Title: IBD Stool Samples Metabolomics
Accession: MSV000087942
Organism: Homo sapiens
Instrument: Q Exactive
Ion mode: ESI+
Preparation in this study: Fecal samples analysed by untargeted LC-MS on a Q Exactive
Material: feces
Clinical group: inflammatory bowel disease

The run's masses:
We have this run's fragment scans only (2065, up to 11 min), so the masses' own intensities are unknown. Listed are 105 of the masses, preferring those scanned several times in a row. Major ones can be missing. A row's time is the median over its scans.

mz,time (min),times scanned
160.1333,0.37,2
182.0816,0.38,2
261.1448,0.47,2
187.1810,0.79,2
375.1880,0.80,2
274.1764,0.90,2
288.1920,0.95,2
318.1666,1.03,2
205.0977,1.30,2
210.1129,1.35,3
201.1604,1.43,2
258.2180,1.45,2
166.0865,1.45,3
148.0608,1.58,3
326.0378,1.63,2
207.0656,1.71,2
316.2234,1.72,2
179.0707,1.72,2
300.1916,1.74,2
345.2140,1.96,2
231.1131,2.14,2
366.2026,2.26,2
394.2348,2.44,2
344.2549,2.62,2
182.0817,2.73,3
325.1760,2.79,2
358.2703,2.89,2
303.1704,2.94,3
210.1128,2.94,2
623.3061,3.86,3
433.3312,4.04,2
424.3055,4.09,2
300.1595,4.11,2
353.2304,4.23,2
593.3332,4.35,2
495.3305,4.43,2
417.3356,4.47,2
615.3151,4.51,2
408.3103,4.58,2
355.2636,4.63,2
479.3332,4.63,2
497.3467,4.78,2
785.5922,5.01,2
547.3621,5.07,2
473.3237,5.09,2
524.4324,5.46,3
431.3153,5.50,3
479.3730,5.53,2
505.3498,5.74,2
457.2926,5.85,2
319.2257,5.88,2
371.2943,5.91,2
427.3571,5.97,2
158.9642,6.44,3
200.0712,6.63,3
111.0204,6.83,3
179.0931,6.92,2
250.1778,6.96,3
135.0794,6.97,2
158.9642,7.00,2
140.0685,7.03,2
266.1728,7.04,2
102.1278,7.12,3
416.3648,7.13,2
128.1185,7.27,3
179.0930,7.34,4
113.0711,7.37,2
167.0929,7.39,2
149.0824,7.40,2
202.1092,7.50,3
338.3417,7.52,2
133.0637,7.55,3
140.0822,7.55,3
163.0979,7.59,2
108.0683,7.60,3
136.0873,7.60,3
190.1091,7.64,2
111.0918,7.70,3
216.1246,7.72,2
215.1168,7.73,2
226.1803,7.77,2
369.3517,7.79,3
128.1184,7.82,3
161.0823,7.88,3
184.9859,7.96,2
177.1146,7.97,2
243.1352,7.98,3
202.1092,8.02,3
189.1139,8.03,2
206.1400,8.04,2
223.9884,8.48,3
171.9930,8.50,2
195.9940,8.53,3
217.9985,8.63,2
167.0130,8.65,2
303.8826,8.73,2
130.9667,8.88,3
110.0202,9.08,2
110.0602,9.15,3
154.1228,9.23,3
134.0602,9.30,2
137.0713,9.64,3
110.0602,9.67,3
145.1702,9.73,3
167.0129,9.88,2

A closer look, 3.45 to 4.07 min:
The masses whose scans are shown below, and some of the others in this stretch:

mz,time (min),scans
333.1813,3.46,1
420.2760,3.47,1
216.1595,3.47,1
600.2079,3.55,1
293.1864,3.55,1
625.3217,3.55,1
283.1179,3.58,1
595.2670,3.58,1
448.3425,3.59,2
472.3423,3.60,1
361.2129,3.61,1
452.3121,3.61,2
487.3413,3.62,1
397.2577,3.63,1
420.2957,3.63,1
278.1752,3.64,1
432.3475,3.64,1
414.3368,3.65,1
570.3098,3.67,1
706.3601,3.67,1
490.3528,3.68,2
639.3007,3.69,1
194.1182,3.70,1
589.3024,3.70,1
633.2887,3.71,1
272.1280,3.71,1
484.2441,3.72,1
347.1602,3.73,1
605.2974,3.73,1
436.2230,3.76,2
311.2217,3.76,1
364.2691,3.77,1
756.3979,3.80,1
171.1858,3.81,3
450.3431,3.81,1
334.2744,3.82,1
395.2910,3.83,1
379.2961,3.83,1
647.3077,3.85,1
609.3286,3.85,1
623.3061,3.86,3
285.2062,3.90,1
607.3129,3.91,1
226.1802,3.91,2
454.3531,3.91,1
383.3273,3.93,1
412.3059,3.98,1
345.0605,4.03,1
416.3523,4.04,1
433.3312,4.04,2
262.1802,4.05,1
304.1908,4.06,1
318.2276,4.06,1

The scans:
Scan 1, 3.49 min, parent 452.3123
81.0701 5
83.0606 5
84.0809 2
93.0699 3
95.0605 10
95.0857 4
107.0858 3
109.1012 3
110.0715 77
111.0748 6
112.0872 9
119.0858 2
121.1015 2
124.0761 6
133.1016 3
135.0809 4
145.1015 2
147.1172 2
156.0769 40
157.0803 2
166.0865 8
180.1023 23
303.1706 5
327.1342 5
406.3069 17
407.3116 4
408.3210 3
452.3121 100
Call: Ion C24H42N3O5+, likely [M+H]+ of C24H41N3O5; structure open. Confidence 0.82.
Assigned peaks: 81.0701 = C6H9+ | 83.0606 = C4H7N2+ | 95.0605 = C5H7N2+ | 95.0857 = C7H11+ | 109.1012 = C8H13+ | 110.0715 = C5H8N3+ | 112.0872 = C5H10N3+ | 124.0761 = C7H10NO+ | 135.0809 = C9H11O+ | 156.0769 = C6H10N3O2+ | 166.0865 = C9H12NO2+ | 180.1023 = C10H14NO2+ | 406.3069 = C23H40N3O3+ (CH2O2 lost) | 452.3121 = precursor
Ranked candidates for C24H41N3O5 [M+H]+: O=C(CCCCCCCC1OC1CCCCCCCCO)NC(Cc1cnc[nH]1)C(=O)O (in silico): 0.08 | O=C(O)CCCCCCCCCCCCCCCCC(=O)NC(Cc1cnc[nH]1)C(=O)O (in silico): 0.08 | none of these: 0.84

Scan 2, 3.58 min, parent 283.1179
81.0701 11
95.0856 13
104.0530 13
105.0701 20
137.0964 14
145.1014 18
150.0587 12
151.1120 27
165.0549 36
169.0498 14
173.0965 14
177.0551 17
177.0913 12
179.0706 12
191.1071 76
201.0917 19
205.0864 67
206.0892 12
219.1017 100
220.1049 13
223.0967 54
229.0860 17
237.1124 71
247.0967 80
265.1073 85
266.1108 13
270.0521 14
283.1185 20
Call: Ion C14H19O6+, likely [M+H]+ of C14H18O6; structure open. Confidence 0.94.
Assigned peaks: 81.0701 = C6H9+ | 95.0856 = C7H11+ (C7H8O6 lost) | 105.0701 = C8H9+ (C6H10O6 lost) | 137.0964 = C9H13O+ (C5H6O5 lost) | 145.1014 = C11H13+ (C3H6O6 lost) | 151.1120 = C10H15O+ (C4H4O5 lost) | 165.0549 = C9H9O3+ (C5H10O3 lost) | 169.0498 = C8H9O4+ (C6H10O2 lost) | 173.0965 = C12H13O+ (C2H6O5 lost) | 177.0551 = C10H9O3+ (C4H10O3 lost) | 177.0913 = C11H13O2+ (C3H6O4 lost) | 179.0706 = C10H11O3+ (C4H8O3 lost) | 191.1071 = C12H15O2+ (C2H4O4 lost) | 201.0917 = C13H13O2+ | 205.0864 = C12H13O3+ (C2H6O3 lost) | 219.1017 = C13H15O3+ (CH2O2 + H2O lost) | 223.0967 = C12H15O4+ (C2H4O2 lost) | 229.0860 = C14H13O3+ (3 H2O lost) | 237.1124 = C13H17O4+ (CH2O2 lost) | 247.0967 = C14H15O4+ (2 H2O lost) | 265.1073 = C14H17O5+ (H2O lost) | 283.1185 = precursor

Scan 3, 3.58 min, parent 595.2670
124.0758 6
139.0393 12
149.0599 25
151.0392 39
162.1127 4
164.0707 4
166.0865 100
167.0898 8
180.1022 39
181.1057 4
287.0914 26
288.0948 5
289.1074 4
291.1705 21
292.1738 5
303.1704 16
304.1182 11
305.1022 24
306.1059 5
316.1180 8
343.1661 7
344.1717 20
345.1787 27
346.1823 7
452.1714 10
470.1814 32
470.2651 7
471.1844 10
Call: By mass alone: 139.0393 C7H7O3+, 124.0758 C7H10NO+.

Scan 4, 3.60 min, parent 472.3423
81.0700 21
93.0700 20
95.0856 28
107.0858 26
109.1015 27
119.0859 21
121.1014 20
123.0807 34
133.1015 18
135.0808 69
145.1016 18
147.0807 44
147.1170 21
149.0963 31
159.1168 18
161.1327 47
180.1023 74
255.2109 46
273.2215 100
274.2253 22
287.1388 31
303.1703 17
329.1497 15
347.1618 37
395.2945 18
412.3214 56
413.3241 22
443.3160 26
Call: The ion is C29H46NO4+. Confidence 0.95.
Assigned peaks: 81.0700 = C6H9+ | 93.0700 = C7H9+ | 95.0856 = C7H11+ | 107.0858 = C8H11+ | 109.1015 = C8H13+ | 119.0859 = C9H11+ | 121.1014 = C9H13+ | 123.0807 = C8H11O+ | 133.1015 = C10H13+ | 135.0808 = C9H11O+ | 145.1016 = C11H13+ | 147.0807 = C10H11O+ | 147.1170 = C11H15+ | 149.0963 = C10H13O+ | 159.1168 = C12H15+ | 161.1327 = C12H17+ | 180.1023 = C10H14NO2+ | 255.2109 = C19H27+ | 273.2215 = C19H29O+ (C10H17NO3 lost) | 395.2945 = C27H39O2+ (C2H7NO2 lost) | 412.3214 = C27H42NO2+ (C2H4O2 lost) | 443.3160 = C28H43O4+ (CH3N lost)

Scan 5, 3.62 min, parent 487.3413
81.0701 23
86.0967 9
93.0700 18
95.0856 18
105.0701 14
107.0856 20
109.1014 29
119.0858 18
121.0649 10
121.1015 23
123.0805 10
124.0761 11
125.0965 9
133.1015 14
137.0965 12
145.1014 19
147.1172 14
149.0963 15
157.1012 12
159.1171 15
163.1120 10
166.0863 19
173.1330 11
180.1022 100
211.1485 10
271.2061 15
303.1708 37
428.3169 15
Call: The ion is C30H47O5+. Confidence 0.93.
Assigned peaks: 81.0701 = C6H9+ | 93.0700 = C7H9+ | 95.0856 = C7H11+ | 105.0701 = C8H9+ | 107.0856 = C8H11+ | 109.1014 = C8H13+ | 119.0858 = C9H11+ | 121.0649 = C8H9O+ | 121.1015 = C9H13+ | 123.0805 = C8H11O+ | 125.0965 = C8H13O+ | 133.1015 = C10H13+ | 137.0965 = C9H13O+ | 145.1014 = C11H13+ | 147.1172 = C11H15+ | 149.0963 = C10H13O+ | 157.1012 = C12H13+ | 159.1171 = C12H15+ | 163.1120 = C11H15O+ | 173.1330 = C13H17+ | 211.1485 = C16H19+ | 271.2061 = C19H27O+
Ranked candidates for C30H46O5 [M+H]+: CC1CC2OC3(OC(C)(C)C2O)C1C1(C)CCC24CC25CCC(=O)C(C)(C)C5CCC4C1(C)C3O: 0.24 | 11-Anhydro-16-oxoalisol A, CC(CC(O)C(O)C(C)(C)O)C1=C2C=CC3C4(C)CCC(=O)C(C)(C)C4CCC3(C)C2(C)CC1=O: 0.16 | C=C(C)C1OC23OC1CC(C)C2C1(C)C(O)CC24CC25CCC(O)C(C)(C)C5CCC4C1(C)C3O: 0.08 | Cimigenol-3-one, CC1CC2OC3(OC2C(C)(C)O)C1C1(C)CCC24CC25CCC(=O)C(C)(C)C5CCC4C1(C)C3O: 0.06 | none of these: 0.46

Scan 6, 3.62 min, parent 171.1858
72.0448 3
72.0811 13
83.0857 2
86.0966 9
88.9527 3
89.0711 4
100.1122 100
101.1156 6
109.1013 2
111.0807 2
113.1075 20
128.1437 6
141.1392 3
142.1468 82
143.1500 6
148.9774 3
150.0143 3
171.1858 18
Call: Ion C10H23N2+, likely [M+H]+ of C10H22N2; structure open. Confidence 0.89.
Assigned peaks: 72.0811 = C4H10N+ (C6H13N lost) | 86.0966 = C5H12N+ (C5H11N lost) | 100.1122 = C6H14N+ (C4H9N lost) | 113.1075 = C6H13N2+ (C4H10 lost) | 128.1437 = C8H18N+ (C2H5N lost) | 171.1858 = precursor
Ranked candidates for C10H22N2 [M+H]+: N,N,N',N'-tetraethylethene-1,2-diamine, CCN(C=CN(CC)CC)CC: 0.17 | none of these: 0.83

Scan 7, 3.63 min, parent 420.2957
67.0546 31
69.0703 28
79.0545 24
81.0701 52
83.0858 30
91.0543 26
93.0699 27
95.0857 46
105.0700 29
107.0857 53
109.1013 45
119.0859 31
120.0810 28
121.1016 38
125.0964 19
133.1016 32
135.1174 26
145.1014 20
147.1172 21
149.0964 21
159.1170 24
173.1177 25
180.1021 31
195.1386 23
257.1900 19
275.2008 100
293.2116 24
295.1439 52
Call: The ion is C21H42NO7+. Confidence 0.90.
Assigned peaks: 67.0546 = C5H7+ | 69.0703 = C5H9+ | 79.0545 = C6H7+ | 81.0701 = C6H9+ | 83.0858 = C6H11+ | 91.0543 = C7H7+ | 93.0699 = C7H9+ | 95.0857 = C7H11+ | 105.0700 = C8H9+ | 107.0857 = C8H11+ | 109.1013 = C8H13+ | 119.0859 = C9H11+ | 121.1016 = C9H13+ | 125.0964 = C8H13O+ | 133.1016 = C10H13+ | 135.1174 = C10H15+ | 145.1014 = C11H13+ | 147.1172 = C11H15+ | 149.0964 = C10H13O+ | 159.1170 = C12H15+ | 173.1177 = C9H17O3+ | 180.1021 = C10H14NO2+ | 195.1386 = C12H19O2+ | 257.1900 = C18H25O+ | 275.2008 = C18H27O2+ | 293.2116 = C18H29O3+

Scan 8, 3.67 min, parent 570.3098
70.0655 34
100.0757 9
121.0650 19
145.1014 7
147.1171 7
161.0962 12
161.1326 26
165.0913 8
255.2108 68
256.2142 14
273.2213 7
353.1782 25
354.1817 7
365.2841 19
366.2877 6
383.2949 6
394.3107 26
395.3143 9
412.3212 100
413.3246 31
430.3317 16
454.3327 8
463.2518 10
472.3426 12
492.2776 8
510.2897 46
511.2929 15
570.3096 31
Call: Ion C29H48NO8S+, likely [M+H]+ of C29H47NO8S; structure open. Confidence 0.92. Likely class: Steroids and steroid derivatives.
Assigned peaks: 70.0655 = C4H8N+ | 100.0757 = C5H10NO+ | 121.0650 = C8H9O+ | 145.1014 = C11H13+ | 147.1171 = C11H15+ | 161.0962 = C11H13O+ | 161.1326 = C12H17+ | 165.0913 = C10H13O2+ | 255.2108 = C19H27+ | 273.2213 = C19H29O+ | 353.1782 = C19H29O4S+ | 365.2841 = C26H37O+ | 383.2949 = C26H39O2+ (C3H9NO6S lost) | 394.3107 = C27H40NO+ | 412.3212 = C27H42NO2+ (C2H6O6S lost) | 430.3317 = C27H44NO3+ (C2H4O5S lost) | 463.2518 = C26H39O5S+ (C3H9NO3 lost) | 472.3426 = C29H46NO4+ (H2O4S lost) | 492.2776 = C27H42NO5S+ (C2H6O3 lost) | 510.2897 = C27H44NO6S+ (C2H4O2 lost) | 570.3096 = precursor

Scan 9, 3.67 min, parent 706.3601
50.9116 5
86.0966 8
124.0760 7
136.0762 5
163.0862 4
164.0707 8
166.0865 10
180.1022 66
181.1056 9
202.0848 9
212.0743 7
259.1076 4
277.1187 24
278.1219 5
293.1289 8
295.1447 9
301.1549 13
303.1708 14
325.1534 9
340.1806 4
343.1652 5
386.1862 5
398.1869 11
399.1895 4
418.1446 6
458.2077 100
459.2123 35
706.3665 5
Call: By mass alone: 124.0760 C7H10NO+, 86.0966 C5H12N+.

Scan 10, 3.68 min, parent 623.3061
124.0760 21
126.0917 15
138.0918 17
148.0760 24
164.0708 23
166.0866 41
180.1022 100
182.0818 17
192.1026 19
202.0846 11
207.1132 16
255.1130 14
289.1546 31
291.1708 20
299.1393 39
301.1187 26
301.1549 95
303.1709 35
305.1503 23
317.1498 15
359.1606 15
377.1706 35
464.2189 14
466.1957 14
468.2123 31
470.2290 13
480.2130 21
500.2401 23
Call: Tentative composition C33H43N4O8+. This ion alone may not settle the call. Confidence 0.59.
Assigned peaks: 124.0760 = C7H10NO+ | 126.0917 = C7H12NO+ | 138.0918 = C8H12NO+ | 148.0760 = C9H10NO+ | 164.0708 = C9H10NO2+ | 166.0866 = C9H12NO2+ | 180.1022 = C10H14NO2+ | 182.0818 = C9H12NO3+ | 192.1026 = C11H14NO2+ | 207.1132 = C11H15N2O2+ | 255.1130 = C15H15N2O2+ | 289.1546 = C16H21N2O3+ | 291.1708 = C16H23N2O3+ | 299.1393 = C17H19N2O3+ | 301.1187 = C16H17N2O4+ | 301.1549 = C17H21N2O3+ | 303.1709 = C17H23N2O3+ | 305.1503 = C16H21N2O4+ | 317.1498 = C17H21N2O4+ | 359.1606 = C19H23N2O5+ | 377.1706 = C19H25N2O6+ | 464.2189 = C26H30N3O5+ (C7H13NO3 lost) | 468.2123 = C25H30N3O6+ (C8H13NO2 lost) | 470.2290 = C25H32N3O6+ (C8H11NO2 lost) | 480.2130 = C26H30N3O6+ (C7H13NO2 lost) | 500.2401 = C26H34N3O7+ (C7H9NO lost)

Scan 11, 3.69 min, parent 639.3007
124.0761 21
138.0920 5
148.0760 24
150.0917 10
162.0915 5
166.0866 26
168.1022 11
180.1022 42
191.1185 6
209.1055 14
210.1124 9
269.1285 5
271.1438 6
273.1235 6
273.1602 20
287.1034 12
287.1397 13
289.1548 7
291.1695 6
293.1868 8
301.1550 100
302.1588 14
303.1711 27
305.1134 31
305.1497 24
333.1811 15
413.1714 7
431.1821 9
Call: By mass alone: 150.0917 C9H12NO+, 138.0920 C8H12NO+, 124.0761 C7H10NO+.

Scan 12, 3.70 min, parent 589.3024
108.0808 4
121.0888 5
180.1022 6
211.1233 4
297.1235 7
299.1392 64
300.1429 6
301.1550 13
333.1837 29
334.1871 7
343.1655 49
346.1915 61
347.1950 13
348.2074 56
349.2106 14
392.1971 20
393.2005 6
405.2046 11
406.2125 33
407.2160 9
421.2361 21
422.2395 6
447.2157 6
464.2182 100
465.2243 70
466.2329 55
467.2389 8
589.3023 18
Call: Ion C33H41N4O6+, likely [M+H]+ of C33H40N4O6; structure open. Confidence 0.97. Likely class: Tetrapyrroles and derivatives.
Assigned peaks: 180.1022 = C10H14NO2+ | 211.1233 = C14H15N2+ | 297.1235 = C17H17N2O3+ | 299.1392 = C17H19N2O3+ | 301.1550 = C17H21N2O3+ | 333.1837 = C21H23N3O+• | 343.1655 = C19H23N2O4+ | 346.1915 = C22H24N3O+ | 348.2074 = C22H26N3O+ | 392.1971 = C23H26N3O3+ (C10H15NO3 lost) | 405.2046 = C24H27N3O3+• | 406.2125 = C24H28N3O3+ (C9H13NO3 lost) | 421.2361 = C25H31N3O3+• | 464.2182 = C26H30N3O5+ (C7H11NO lost) | 466.2329 = C26H32N3O5+ (C7H9NO lost) | 589.3023 = precursor

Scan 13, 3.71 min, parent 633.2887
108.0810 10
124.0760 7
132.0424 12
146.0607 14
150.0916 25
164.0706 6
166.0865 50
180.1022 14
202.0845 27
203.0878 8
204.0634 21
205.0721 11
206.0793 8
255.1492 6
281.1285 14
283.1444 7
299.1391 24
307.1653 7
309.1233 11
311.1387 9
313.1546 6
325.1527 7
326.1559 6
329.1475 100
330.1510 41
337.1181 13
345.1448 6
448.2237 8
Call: By mass alone: 150.0916 C9H12NO+, 124.0760 C7H10NO+, 108.0810 C7H10N+.

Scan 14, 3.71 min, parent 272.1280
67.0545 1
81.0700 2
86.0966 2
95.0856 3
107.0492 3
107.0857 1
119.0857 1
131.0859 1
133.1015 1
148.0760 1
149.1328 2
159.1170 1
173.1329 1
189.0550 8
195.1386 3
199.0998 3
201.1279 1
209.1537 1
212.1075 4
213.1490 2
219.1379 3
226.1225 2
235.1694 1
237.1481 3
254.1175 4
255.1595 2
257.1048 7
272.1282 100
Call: The ion is C16H18NO3+. Confidence 0.97.
Assigned peaks: 67.0545 = C5H7+ | 81.0700 = C6H9+ (C10H9NO3 lost) | 86.0966 = C5H12N+ (C11H6O3 lost) | 95.0856 = C7H11+ (C9H7NO3 lost) | 107.0492 = C7H7O+ (C9H11NO2 lost) | 107.0857 = C8H11+ (C8H7NO3 lost) | 119.0857 = C9H11+ (C7H7NO3 lost) | 131.0859 = C10H11+ (C6H7NO3 lost) | 133.1015 = C10H13+ (C6H5NO3 lost) | 148.0760 = C9H10NO+ (C7H8O2 lost) | 159.1170 = C12H15+ (C4H3NO3 lost) | 173.1329 = C13H17+ (C3HNO3 lost) | 189.0550 = C11H9O3+ (C5H9N lost) | 199.0998 = C13H13NO+• | 201.1279 = C14H17O+ (C2HNO2 lost) | 212.1075 = C14H14NO+ (C2H4O2 lost) | 226.1225 = C15H16NO+ (CH2O2 lost) | 254.1175 = C16H16NO2+ (H2O lost) | 257.1048 = C15H15NO3+• | 272.1282 = precursor

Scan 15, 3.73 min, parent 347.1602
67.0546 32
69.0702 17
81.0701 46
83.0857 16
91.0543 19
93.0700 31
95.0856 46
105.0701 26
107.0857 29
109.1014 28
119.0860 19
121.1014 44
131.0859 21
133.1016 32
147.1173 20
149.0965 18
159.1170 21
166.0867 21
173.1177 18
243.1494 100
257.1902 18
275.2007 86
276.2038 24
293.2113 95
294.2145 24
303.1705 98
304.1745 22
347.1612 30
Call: Ion C18H23N2O5+, likely [M+H]+ of C18H22N2O5; structure open. Confidence 0.91.
Assigned peaks: 67.0546 = C5H7+ | 69.0702 = C5H9+ | 81.0701 = C6H9+ | 83.0857 = C6H11+ | 91.0543 = C7H7+ | 93.0700 = C7H9+ | 95.0856 = C7H11+ | 105.0701 = C8H9+ | 107.0857 = C8H11+ | 109.1014 = C8H13+ | 119.0860 = C9H11+ | 121.1014 = C9H13+ | 131.0859 = C10H11+ | 133.1016 = C10H13+ | 147.1173 = C11H15+ | 149.0965 = C10H13O+ (C8H10N2O4 lost) | 159.1170 = C12H15+ (C6H8N2O5 lost) | 166.0867 = C9H12NO2+ (C9H11NO3 lost) | 173.1177 = C9H17O3+ (C9H6N2O2 lost) | 243.1494 = C15H19N2O+ (C3H4O4 lost) | 303.1705 = C17H23N2O3+ (CO2 lost) | 347.1612 = precursor

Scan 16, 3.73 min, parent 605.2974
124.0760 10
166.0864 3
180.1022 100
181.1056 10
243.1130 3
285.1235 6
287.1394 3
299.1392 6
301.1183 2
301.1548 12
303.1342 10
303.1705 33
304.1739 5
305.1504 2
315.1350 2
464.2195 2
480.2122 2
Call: The ion is C33H41N4O7+. Confidence 0.90. Likely class: Tetrapyrroles and derivatives.
Assigned peaks: 124.0760 = C7H10NO+ | 180.1022 = C10H14NO2+ | 285.1235 = C16H17N2O3+ | 299.1392 = C17H19N2O3+ | 301.1548 = C17H21N2O3+ | 303.1342 = C16H19N2O4+ | 303.1705 = C17H23N2O3+

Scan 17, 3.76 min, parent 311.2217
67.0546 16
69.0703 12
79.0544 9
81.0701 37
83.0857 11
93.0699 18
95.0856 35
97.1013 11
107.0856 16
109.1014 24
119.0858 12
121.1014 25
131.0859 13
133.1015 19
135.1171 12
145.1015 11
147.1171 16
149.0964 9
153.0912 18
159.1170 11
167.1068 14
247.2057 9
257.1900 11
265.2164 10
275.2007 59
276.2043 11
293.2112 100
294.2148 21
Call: The ion is C18H31O4+. Confidence 1.00.
Assigned peaks: 67.0546 = C5H7+ | 69.0703 = C5H9+ | 79.0544 = C6H7+ | 81.0701 = C6H9+ | 83.0857 = C6H11+ | 93.0699 = C7H9+ | 95.0856 = C7H11+ | 97.1013 = C7H13+ | 107.0856 = C8H11+ | 109.1014 = C8H13+ | 119.0858 = C9H11+ (C9H20O4 lost) | 121.1014 = C9H13+ (C9H18O4 lost) | 131.0859 = C10H11+ | 133.1015 = C10H13+ (C8H18O4 lost) | 135.1171 = C10H15+ (C8H16O4 lost) | 145.1015 = C11H13+ | 147.1171 = C11H15+ (C7H16O4 lost) | 149.0964 = C10H13O+ (C8H18O3 lost) | 153.0912 = C9H13O2+ (C9H18O2 lost) | 159.1170 = C12H15+ | 167.1068 = C10H15O2+ (C8H16O2 lost) | 247.2057 = C17H27O+ (CH2O2 + H2O lost) | 257.1900 = C18H25O+ (3 H2O lost) | 265.2164 = C17H29O2+ (CH2O2 lost) | 275.2007 = C18H27O2+ (2 H2O lost) | 293.2112 = C18H29O3+ (H2O lost)

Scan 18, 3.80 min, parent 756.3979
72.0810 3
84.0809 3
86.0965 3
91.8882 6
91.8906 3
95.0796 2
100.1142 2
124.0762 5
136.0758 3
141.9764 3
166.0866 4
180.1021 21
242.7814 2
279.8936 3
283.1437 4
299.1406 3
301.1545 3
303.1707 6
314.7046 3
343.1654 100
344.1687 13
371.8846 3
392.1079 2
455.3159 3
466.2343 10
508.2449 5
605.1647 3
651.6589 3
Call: No annotation.

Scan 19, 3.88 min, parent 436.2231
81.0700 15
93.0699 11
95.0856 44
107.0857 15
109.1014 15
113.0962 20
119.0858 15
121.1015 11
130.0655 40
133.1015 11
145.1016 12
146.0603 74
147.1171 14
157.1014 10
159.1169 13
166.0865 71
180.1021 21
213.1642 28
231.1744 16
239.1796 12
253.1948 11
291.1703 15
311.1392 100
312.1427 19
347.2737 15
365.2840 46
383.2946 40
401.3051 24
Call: Tentative composition C25H30N3O4+. This scan alone may not settle the call. Confidence 0.81.
Assigned peaks: 81.0700 = C6H9+ | 93.0699 = C7H9+ | 95.0856 = C7H11+ | 107.0857 = C8H11+ | 109.1014 = C8H13+ | 113.0962 = C7H13O+ | 119.0858 = C9H11+ | 121.1015 = C9H13+ | 130.0655 = C9H8N+ | 133.1015 = C10H13+ | 145.1016 = C11H13+ | 146.0603 = C9H8NO+ | 147.1171 = C11H15+ | 157.1014 = C12H13+ | 159.1169 = C12H15+ | 166.0865 = C9H12NO2+ | 180.1021 = C10H14NO2+ | 213.1642 = C16H21+ | 231.1744 = C16H23O+ | 239.1796 = C18H23+ (C7H7N3O4 lost) | 253.1948 = C19H25+ (C6H5N3O4 lost) | 291.1703 = C16H23N2O3+ (C9H7NO lost) | 311.1392 = C18H19N2O3+ (C7H11NO lost)

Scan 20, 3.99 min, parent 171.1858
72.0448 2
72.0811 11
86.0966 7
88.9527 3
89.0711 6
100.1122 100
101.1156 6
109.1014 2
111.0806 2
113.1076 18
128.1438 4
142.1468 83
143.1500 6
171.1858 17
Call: Ion C10H23N2+, likely [M+H]+ of C10H22N2; structure open. Confidence 0.89.
Assigned peaks: 72.0811 = C4H10N+ (C6H13N lost) | 86.0966 = C5H12N+ (C5H11N lost) | 100.1122 = C6H14N+ (C4H9N lost) | 113.1076 = C6H13N2+ (C4H10 lost) | 128.1438 = C8H18N+ (C2H5N lost) | 171.1858 = precursor
Ranked candidates for C10H22N2 [M+H]+: N,N,N',N'-tetraethylethene-1,2-diamine, CCN(C=CN(CC)CC)CC: 0.17 | none of these: 0.83

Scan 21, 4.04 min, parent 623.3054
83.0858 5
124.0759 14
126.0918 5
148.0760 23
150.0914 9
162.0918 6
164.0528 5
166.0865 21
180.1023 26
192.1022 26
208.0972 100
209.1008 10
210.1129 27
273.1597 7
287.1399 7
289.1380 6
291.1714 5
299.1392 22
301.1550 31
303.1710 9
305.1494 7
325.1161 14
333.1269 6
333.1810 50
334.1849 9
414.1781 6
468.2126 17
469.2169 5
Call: Ion C33H43N4O8+, likely [M+H]+ of C33H42N4O8; structure open. This scan alone may not settle the call. Confidence 0.75.
Assigned peaks: 83.0858 = C6H11+ | 124.0759 = C7H10NO+ | 126.0918 = C7H12NO+ | 148.0760 = C9H10NO+ | 150.0914 = C9H12NO+ | 162.0918 = C10H12NO+ | 166.0865 = C9H12NO2+ | 180.1023 = C10H14NO2+ | 192.1022 = C11H14NO2+ | 208.0972 = C11H14NO3+ | 210.1129 = C11H16NO3+ | 273.1597 = C16H21N2O2+ | 287.1399 = C16H19N2O3+ | 291.1714 = C16H23N2O3+ | 299.1392 = C17H19N2O3+ | 301.1550 = C17H21N2O3+ | 303.1710 = C17H23N2O3+ | 305.1494 = C16H21N2O4+ | 325.1161 = C15H19NO7+• | 333.1810 = C18H25N2O4+ | 468.2126 = C25H30N3O6+ (C8H13NO2 lost)

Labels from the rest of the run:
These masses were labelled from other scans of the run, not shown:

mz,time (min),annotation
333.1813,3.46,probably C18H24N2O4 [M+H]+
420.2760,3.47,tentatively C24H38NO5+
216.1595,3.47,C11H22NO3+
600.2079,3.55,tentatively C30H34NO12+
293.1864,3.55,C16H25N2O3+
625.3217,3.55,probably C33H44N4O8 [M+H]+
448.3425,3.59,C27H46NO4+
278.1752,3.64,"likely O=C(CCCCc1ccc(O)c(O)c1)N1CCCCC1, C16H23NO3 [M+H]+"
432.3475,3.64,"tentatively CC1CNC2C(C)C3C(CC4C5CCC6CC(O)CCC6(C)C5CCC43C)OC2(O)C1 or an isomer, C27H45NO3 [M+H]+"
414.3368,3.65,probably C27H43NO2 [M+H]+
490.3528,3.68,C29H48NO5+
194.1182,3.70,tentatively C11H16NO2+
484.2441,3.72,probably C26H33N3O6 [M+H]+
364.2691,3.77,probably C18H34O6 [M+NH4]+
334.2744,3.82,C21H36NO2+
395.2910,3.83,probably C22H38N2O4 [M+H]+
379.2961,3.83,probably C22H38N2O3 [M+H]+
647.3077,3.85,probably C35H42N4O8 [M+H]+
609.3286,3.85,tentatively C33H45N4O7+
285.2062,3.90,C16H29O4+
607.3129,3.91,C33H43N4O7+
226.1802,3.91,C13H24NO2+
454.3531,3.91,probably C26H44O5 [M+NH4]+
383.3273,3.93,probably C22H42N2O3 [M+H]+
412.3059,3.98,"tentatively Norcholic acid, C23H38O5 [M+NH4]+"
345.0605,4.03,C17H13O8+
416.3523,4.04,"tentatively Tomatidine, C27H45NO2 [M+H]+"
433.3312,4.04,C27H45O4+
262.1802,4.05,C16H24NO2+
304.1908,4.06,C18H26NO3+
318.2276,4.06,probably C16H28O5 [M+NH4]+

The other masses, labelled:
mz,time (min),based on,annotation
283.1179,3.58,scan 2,probably C14H18O6 [M+H]+
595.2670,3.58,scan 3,not assigned
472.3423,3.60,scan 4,C29H46NO4+
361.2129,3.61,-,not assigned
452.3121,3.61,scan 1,probably C24H41N3O5 [M+H]+
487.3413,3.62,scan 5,C30H47O5+
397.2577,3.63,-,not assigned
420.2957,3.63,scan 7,C21H42NO7+
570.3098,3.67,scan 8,probably C29H47NO8S [M+H]+
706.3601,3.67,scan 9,not assigned
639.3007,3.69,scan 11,not assigned
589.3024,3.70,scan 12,probably C33H40N4O6 [M+H]+
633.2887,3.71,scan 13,not assigned
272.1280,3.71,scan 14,C16H18NO3+
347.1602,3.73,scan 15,probably C18H22N2O5 [M+H]+
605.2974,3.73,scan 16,C33H41N4O7+
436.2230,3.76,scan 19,tentatively C25H30N3O4+
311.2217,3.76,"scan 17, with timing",probably [M+H-2H2O]+ of the molecule that gives 364.2691 (C18H34O6)
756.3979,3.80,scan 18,not assigned
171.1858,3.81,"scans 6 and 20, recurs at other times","probably C10H22N2 [M+H]+ (perhaps background, or a peak's tail)"
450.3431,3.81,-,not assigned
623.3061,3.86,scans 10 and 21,probably C33H42N4O8 [M+H]+

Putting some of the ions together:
- At 3.77 min, 2 masses probably come from one molecule, C18H34O6: 364.2691 [M+NH4]+ and 311.2217 [M+H-2H2O]+.